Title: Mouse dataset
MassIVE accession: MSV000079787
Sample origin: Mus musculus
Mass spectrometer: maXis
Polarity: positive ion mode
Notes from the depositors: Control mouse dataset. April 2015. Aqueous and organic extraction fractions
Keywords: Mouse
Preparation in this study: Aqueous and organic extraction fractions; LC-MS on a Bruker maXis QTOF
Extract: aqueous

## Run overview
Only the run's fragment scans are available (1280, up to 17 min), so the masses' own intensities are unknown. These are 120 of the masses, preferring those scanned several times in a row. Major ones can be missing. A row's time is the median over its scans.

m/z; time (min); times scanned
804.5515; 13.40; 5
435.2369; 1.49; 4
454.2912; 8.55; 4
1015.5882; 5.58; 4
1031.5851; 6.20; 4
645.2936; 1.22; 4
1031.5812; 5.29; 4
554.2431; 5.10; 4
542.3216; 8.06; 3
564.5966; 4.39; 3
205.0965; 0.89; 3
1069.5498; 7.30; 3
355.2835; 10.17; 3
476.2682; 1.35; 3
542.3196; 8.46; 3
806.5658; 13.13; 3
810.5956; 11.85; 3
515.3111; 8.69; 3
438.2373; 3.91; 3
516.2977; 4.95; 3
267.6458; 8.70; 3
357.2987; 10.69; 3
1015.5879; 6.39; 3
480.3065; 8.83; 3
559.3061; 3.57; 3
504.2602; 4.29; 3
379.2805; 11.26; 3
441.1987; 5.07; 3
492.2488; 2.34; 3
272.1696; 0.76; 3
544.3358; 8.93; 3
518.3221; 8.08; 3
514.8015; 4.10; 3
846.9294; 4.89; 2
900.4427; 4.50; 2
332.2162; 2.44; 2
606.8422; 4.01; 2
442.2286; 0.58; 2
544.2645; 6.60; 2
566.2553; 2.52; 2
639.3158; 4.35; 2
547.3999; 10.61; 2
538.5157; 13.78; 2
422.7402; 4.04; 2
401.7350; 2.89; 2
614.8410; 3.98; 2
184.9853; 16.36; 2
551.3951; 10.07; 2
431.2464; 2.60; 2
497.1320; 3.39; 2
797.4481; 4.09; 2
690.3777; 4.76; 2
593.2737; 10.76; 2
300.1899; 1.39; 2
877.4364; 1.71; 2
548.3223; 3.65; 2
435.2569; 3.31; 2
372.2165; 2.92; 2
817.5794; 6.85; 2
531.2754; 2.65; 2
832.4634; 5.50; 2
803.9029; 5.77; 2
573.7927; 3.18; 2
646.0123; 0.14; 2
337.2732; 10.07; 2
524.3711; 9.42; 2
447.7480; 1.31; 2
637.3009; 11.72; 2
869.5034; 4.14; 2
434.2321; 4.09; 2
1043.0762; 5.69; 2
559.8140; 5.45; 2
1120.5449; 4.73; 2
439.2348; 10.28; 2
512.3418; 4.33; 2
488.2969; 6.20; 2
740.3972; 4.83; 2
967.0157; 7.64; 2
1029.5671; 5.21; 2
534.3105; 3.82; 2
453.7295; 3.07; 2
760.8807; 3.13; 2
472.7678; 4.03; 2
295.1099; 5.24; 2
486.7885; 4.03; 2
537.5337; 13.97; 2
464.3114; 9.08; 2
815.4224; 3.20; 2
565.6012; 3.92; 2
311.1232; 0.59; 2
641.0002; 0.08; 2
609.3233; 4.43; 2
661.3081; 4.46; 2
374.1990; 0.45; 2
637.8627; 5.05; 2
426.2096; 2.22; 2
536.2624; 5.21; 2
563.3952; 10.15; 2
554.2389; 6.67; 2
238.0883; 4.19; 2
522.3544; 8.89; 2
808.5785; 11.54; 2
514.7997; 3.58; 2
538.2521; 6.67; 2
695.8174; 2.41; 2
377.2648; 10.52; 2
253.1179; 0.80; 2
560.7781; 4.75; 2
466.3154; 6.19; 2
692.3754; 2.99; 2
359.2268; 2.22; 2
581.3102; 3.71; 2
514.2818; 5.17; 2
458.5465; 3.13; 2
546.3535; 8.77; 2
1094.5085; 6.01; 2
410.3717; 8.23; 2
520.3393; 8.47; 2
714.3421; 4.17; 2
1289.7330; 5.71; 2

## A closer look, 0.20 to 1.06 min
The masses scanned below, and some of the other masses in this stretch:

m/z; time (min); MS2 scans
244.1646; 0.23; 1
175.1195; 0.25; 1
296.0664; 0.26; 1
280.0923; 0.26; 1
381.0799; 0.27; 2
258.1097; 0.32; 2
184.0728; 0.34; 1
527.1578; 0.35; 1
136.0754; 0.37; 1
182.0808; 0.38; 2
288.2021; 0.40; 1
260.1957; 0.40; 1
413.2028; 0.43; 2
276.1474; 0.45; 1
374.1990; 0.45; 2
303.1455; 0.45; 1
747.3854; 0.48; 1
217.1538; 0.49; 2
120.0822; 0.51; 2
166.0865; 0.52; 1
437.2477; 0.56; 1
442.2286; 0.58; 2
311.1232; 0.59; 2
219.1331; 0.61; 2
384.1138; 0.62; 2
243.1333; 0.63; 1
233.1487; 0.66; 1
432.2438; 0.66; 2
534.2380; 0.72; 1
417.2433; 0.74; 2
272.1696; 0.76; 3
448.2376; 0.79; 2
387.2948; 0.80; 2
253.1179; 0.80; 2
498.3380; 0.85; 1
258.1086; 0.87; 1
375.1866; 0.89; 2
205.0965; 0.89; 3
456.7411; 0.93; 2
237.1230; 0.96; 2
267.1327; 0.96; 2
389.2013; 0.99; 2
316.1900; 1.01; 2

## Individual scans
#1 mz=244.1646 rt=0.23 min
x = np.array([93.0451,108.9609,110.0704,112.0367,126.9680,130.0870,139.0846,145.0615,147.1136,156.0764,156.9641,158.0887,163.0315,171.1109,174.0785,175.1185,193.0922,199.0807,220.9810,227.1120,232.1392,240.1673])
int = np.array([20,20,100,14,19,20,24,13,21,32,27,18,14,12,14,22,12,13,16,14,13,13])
Small ions: 156.0764 C6H10N3O2+, 110.0704 C5H8N3+.

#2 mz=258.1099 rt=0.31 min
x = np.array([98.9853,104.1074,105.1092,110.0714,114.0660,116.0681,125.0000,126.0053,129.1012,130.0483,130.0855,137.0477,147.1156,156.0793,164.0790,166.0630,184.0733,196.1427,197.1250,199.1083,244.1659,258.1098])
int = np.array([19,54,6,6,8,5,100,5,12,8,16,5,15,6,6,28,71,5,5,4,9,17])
The ion is C8H21NO6P+. This scan alone may not settle the call.
Peak formulas, by exact mass: m/z 104.1074 C5H14NO+; m/z 125.0000 C2H6O4P+; m/z 130.0483 C5H8NO3+; m/z 130.0855 C6H12NO2+; m/z 184.0733 C5H15NO4P+; m/z 199.1083 C7H20O4P+; m/z 258.1098 C8H21NO6P+ (precursor)

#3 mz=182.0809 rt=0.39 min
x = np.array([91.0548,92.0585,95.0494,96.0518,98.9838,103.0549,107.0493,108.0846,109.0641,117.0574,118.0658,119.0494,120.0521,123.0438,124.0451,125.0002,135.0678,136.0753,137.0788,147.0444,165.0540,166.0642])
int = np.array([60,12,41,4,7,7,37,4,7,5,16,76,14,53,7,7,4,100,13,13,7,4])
[M+H]+ of C9H11NO3, probably Tyrosine, NC(Cc1ccc(O)cc1)C(=O)O. Likely class: Carboxylic acids and derivatives.
Chance of each structure for C9H11NO3 [M+H]+: 88% Tyrosine, NC(Cc1ccc(O)cc1)C(=O)O; 12% none of these
Peak formulas, by exact mass: m/z 91.0548 C7H7+ benzyl/tropylium; m/z 95.0494 C6H7O+ from *c1ccc(O)cc1; m/z 107.0493 C7H7O+ hydroxybenzyl; m/z 109.0641 C7H9O+ from *Cc1ccc(O)cc1; m/z 119.0494 C8H7O+; m/z 123.0438 C7H7O2+; m/z 136.0753 C8H10NO+ tyrosine immonium; m/z 147.0444 C9H7O2+; m/z 165.0540 C9H9O3+

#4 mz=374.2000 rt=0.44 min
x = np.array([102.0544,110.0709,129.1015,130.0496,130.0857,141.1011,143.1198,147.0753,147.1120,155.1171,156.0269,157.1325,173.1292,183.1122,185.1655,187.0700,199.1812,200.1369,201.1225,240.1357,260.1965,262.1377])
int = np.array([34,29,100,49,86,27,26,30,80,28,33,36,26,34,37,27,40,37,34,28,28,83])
Small ions: 157.1325 C8H17N2O+, 155.1171 C8H15N2O+, 147.1120 C6H15N2O2+, 147.0753 C5H11N2O3+, 130.0857 C6H12NO2+, 130.0496 C5H8NO3+, 110.0709 C5H8N3+, 102.0544 C4H8NO2+.

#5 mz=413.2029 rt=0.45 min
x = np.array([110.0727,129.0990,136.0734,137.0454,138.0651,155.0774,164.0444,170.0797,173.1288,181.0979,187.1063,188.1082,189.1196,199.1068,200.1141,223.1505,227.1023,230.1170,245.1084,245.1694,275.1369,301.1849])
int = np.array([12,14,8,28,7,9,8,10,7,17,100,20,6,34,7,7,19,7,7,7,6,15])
Small ions: 138.0651 C6H8N3O+, 137.0454 C5H5N4O+.

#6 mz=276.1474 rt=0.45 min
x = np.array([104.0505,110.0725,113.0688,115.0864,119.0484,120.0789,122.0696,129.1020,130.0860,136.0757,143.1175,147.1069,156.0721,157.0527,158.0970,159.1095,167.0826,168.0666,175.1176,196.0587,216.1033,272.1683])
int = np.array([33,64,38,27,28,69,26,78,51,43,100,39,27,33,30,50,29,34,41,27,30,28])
Small ions: 143.1175 C7H15N2O+, 130.0860 C6H12NO2+, 115.0864 C5H11N2O+.

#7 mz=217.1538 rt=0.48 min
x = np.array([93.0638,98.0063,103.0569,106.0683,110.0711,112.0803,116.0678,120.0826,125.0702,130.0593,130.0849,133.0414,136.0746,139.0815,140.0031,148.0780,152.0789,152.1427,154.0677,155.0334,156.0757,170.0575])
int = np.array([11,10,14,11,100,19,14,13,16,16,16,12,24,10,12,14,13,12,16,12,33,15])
Small ions: 152.1427 C10H18N+.

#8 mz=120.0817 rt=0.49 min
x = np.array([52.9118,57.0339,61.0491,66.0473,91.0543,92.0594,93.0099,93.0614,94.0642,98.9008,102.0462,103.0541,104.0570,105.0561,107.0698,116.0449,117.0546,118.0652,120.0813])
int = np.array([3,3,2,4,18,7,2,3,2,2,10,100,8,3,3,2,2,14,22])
Mass differences fit NH3 to 103.0541. Small ions: 103.0541 C8H7+, 91.0543 C7H7+.

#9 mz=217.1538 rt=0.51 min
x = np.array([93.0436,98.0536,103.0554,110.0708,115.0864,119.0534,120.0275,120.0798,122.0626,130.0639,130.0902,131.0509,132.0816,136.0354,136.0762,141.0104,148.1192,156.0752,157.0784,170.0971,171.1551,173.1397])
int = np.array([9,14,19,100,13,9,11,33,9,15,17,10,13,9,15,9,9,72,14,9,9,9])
Small ions: 115.0864 C5H11N2O+.

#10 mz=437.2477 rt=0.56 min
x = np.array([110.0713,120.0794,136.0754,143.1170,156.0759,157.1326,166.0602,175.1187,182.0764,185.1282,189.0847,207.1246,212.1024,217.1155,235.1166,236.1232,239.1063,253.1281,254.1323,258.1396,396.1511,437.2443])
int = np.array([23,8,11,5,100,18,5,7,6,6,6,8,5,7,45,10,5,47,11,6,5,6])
Likely formula C20H32N6O5 ([M+H]+, ion C20H33N6O5+). Likely class: Polypeptides.
Chance of each structure for C20H32N6O5 [M+H]+: 11% CCC(C)C(NC(=O)C(C)N)C(=O)N1CCCC1C(=O)NC(Cc1cnc[nH]1)C(=O)O (in silico); 7% CC(C)CC(NC(=O)C(C)N)C(=O)N1CCCC1C(=O)NC(Cc1cnc[nH]1)C(=O)O (in silico); 82% none of these
Peak formulas, by exact mass: m/z 110.0713 C5H8N3+; m/z 136.0754 C8H10NO+; m/z 143.1170 C7H15N2O+; m/z 156.0759 C6H10N3O2+; m/z 157.1326 C8H17N2O+; m/z 166.0602 C7H8N3O2+; m/z 175.1187 C6H15N4O2+; m/z 182.0764 C4H12N3O5+; m/z 185.1282 C9H17N2O2+; m/z 212.1024 C9H14N3O3+; m/z 236.1232 C8H18N3O5+; m/z 239.1063 C16H15O2+; m/z 253.1281 C11H17N4O3+; m/z 437.2443 C20H33N6O5+ (precursor)

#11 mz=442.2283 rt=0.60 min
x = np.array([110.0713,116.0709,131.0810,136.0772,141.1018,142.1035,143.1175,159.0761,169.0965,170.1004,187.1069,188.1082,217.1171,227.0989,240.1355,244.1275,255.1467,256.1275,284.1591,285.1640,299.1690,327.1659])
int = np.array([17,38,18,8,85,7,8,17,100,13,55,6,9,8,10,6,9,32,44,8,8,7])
Likely formula C19H31N5O7 ([M+H]+, ion C19H32N5O7+). Likely class: Polypeptides.
Chance of each structure for C19H31N5O7 [M+H]+: 11% CC(N)C(=O)NC(CO)C(=O)N1CCCC1C(=O)NC(C)C(=O)N1CCCC1C(=O)O (in silico); 6% CC(NC(=O)C1CCCN1C(=O)C(C)NC(=O)C(N)CO)C(=O)N1CCCC1C(=O)O (in silico); 83% none of these
Peak formulas, by exact mass: m/z 110.0713 C5H8N3+; m/z 116.0709 C5H10NO2+; m/z 131.0810 C5H11N2O2+; m/z 141.1018 C7H13N2O+; m/z 143.1175 C7H15N2O+; m/z 159.0761 C6H11N2O3+; m/z 169.0965 C8H13N2O2+; m/z 187.1069 C8H15N2O3+; m/z 217.1171 C9H17N2O4+; m/z 244.1275 C10H18N3O4+; m/z 256.1275 C11H18N3O4+; m/z 284.1591 C13H22N3O4+; m/z 299.1690 C13H23N4O4+

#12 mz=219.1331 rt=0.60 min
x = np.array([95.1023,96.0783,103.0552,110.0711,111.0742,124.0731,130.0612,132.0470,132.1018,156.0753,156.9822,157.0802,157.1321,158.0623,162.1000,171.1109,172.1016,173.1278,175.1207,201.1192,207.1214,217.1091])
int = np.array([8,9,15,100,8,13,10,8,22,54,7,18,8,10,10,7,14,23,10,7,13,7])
Ion formula probably C9H19N2O4+. Much of the strong signal is not assigned to this ion.

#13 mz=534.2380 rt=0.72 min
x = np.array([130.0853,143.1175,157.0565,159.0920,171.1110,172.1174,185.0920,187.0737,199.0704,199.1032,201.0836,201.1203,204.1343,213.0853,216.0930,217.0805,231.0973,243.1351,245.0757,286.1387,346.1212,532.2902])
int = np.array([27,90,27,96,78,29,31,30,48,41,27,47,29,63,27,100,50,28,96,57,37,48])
Small ions: 143.1175 C7H15N2O+, 130.0853 C6H12NO2+.

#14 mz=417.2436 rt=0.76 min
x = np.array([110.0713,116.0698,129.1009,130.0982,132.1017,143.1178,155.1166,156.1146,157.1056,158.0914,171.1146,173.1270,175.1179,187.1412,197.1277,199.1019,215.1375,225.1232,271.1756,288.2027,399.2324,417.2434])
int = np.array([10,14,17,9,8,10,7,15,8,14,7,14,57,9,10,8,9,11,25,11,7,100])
Ion formula probably C17H33N6O6+.
Peak formulas, by exact mass: m/z 110.0713 C5H8N3+; m/z 116.0698 C5H10NO2+; m/z 132.1017 C6H14NO2+; m/z 143.1178 C7H15N2O+; m/z 155.1166 C8H15N2O+; m/z 158.0914 C6H12N3O2+; m/z 173.1270 C8H17N2O2+; m/z 175.1179 C6H15N4O2+; m/z 197.1277 C10H17N2O2+; m/z 199.1019 C4H15N4O5+; m/z 215.1375 C10H19N2O3+; m/z 225.1232 C11H17N2O3+; m/z 271.1756 C12H23N4O3+; m/z 399.2324 C17H31N6O5+; m/z 417.2434 C17H33N6O6+ (precursor)

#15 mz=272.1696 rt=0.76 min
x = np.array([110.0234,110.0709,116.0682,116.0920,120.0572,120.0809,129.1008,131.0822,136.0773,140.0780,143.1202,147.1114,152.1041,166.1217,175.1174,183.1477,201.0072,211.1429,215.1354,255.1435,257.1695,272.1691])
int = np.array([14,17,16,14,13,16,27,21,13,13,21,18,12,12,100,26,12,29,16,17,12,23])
Mass differences fit NH3 to 255.1435. Small ions: 110.0709 C5H8N3+.

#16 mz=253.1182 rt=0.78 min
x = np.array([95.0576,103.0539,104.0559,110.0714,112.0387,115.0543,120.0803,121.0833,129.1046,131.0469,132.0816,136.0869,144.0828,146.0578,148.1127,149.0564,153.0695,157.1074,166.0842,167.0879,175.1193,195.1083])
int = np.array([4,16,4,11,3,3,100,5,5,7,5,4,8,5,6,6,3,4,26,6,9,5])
Tentatively Ser-phe, NC(CO)C(=O)NC(Cc1ccccc1)C(=O)O or a related isomer (C12H16N2O4, [M+H]+). Likely class: Carboxylic acids and derivatives.
Peak formulas, by exact mass: m/z 103.0539 C8H7+

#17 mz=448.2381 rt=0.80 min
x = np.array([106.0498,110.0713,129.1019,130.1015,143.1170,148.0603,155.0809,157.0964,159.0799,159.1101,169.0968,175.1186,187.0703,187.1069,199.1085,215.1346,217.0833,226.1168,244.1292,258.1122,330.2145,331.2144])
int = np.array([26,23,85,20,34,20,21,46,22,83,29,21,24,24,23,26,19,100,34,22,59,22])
Small ions: 169.0968 C8H13N2O2+, 157.0964 C7H13N2O2+, 155.0809 C7H11N2O2+, 143.1170 C7H15N2O+, 106.0498 C3H8NO3+.

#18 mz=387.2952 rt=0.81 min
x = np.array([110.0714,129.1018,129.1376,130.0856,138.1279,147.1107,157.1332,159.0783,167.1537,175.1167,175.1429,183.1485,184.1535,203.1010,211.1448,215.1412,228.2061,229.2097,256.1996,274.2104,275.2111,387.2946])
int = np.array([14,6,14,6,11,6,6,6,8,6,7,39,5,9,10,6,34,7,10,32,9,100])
Small ions: 167.1537 C10H19N2+, 157.1332 C8H17N2O+, 130.0856 C6H12NO2+, 129.1376 C7H17N2+. Formula candidates: C19H39N4O4+, score 0.25.

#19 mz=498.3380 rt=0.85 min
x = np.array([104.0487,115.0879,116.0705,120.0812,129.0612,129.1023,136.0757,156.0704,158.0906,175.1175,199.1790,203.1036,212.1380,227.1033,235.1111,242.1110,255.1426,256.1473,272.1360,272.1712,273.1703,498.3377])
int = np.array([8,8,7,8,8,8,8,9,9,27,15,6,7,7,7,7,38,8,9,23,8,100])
Small ions: 116.0705 C5H10NO2+, 104.0487 C7H6N+.

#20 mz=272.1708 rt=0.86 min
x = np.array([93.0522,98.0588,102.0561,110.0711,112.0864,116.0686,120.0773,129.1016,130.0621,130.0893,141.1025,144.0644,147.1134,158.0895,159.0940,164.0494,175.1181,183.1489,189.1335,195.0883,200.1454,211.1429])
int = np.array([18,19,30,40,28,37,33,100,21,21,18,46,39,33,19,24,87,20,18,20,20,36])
Ion formula probably C11H22N5O3+. The call may need more than this one scan.

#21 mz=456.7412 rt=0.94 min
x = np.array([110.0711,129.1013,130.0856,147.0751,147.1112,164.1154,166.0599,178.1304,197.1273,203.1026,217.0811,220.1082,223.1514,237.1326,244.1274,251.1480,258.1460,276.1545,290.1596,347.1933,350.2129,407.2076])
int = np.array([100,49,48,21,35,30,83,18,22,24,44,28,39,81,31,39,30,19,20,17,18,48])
Small ions: 130.0856 C6H12NO2+, 110.0711 C5H8N3+.

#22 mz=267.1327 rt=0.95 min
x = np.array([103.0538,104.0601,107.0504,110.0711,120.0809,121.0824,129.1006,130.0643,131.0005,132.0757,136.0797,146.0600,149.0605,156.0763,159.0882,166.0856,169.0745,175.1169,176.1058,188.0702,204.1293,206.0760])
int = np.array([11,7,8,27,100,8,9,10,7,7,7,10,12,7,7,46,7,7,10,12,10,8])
Ion formula probably C13H19N2O4+. Likely class: Carboxylic acids and derivatives.
Peak formulas, by exact mass: m/z 103.0538 C8H7+; m/z 130.0643 C9H8N+; m/z 146.0600 C9H8NO+; m/z 166.0856 C9H12NO2+; m/z 169.0745 C11H9N2+; m/z 176.1058 C11H14NO+; m/z 188.0702 C11H10NO2+

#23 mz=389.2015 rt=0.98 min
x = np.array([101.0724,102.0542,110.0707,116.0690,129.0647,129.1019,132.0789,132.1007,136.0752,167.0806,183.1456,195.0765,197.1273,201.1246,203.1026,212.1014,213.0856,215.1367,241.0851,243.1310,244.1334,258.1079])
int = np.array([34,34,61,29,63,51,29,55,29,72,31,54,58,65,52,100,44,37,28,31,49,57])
Ion formula probably C16H29N4O7+.
Peak formulas, by exact mass: m/z 102.0542 C4H8NO2+; m/z 110.0707 C5H8N3+; m/z 129.0647 C5H9N2O2+; m/z 132.1007 C6H14NO2+; m/z 136.0752 C8H10NO+; m/z 167.0806 C8H11N2O2+; m/z 195.0765 C9H11N2O3+; m/z 197.1273 C10H17N2O2+; m/z 201.1246 C12H15N3+•; m/z 203.1026 C8H15N2O4+; m/z 212.1014 C9H14N3O3+; m/z 213.0856 C9H13N2O4+; m/z 258.1079 C10H16N3O5+

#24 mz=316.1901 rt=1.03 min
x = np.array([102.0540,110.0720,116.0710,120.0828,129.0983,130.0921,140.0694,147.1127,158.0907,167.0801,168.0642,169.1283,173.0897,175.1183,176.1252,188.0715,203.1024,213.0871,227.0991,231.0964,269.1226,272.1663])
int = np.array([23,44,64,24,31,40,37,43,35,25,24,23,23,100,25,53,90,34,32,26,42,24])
Ion formula probably C19H26NO3+. Much of the strong signal is not assigned to this ion.

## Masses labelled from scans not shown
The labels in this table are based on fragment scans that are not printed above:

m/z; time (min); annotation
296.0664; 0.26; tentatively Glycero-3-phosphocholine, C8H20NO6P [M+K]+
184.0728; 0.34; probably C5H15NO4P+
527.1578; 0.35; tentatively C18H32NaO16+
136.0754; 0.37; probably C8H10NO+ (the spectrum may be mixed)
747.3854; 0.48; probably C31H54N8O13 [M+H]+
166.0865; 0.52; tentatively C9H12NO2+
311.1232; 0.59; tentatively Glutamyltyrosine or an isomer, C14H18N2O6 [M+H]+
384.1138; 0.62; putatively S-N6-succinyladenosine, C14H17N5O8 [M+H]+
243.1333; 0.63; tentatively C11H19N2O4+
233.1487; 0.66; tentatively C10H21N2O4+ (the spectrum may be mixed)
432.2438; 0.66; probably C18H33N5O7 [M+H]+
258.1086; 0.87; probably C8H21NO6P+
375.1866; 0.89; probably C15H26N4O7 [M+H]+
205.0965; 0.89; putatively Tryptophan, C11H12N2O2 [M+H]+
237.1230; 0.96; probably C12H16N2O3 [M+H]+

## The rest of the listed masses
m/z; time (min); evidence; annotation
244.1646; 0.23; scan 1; unknown
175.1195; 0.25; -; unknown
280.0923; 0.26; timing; probably [M+Na]+ of the molecule that gives 296.0664 (tentatively Glycero-3-phosphocholine)
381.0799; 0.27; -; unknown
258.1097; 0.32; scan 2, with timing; probably [M+H]+ of the molecule that gives 296.0664 (tentatively Glycero-3-phosphocholine)
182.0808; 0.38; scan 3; likely Tyrosine, C9H11NO3 [M+H]+
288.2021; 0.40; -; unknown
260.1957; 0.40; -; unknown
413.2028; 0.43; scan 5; unknown
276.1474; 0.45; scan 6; unknown
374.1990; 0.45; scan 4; unknown
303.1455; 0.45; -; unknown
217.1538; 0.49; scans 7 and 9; unknown
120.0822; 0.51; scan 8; unknown
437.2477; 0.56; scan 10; probably C20H32N6O5 [M+H]+
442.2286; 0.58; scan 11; probably C19H31N5O7 [M+H]+
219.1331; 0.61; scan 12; tentatively C9H19N2O4+ (the spectrum may be mixed)
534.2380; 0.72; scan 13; unknown
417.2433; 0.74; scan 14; tentatively C17H33N6O6+
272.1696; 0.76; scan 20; tentatively C11H22N5O3+
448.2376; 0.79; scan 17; unknown
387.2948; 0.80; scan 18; unknown
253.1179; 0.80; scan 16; tentatively Ser-phe or an isomer, C12H16N2O4 [M+H]+
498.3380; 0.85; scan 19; unknown
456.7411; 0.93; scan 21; unknown
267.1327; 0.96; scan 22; tentatively C13H19N2O4+
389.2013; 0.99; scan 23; tentatively C16H29N4O7+
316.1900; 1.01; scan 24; tentatively C19H26NO3+ (the spectrum may be mixed)

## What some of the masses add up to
- At 0.26 min, 3 masses probably come from one molecule, tentatively Glycero-3-phosphocholine (C8H20NO6P): 296.0664 [M+K]+, 258.1097 [M+H]+ and 280.0923 [M+Na]+.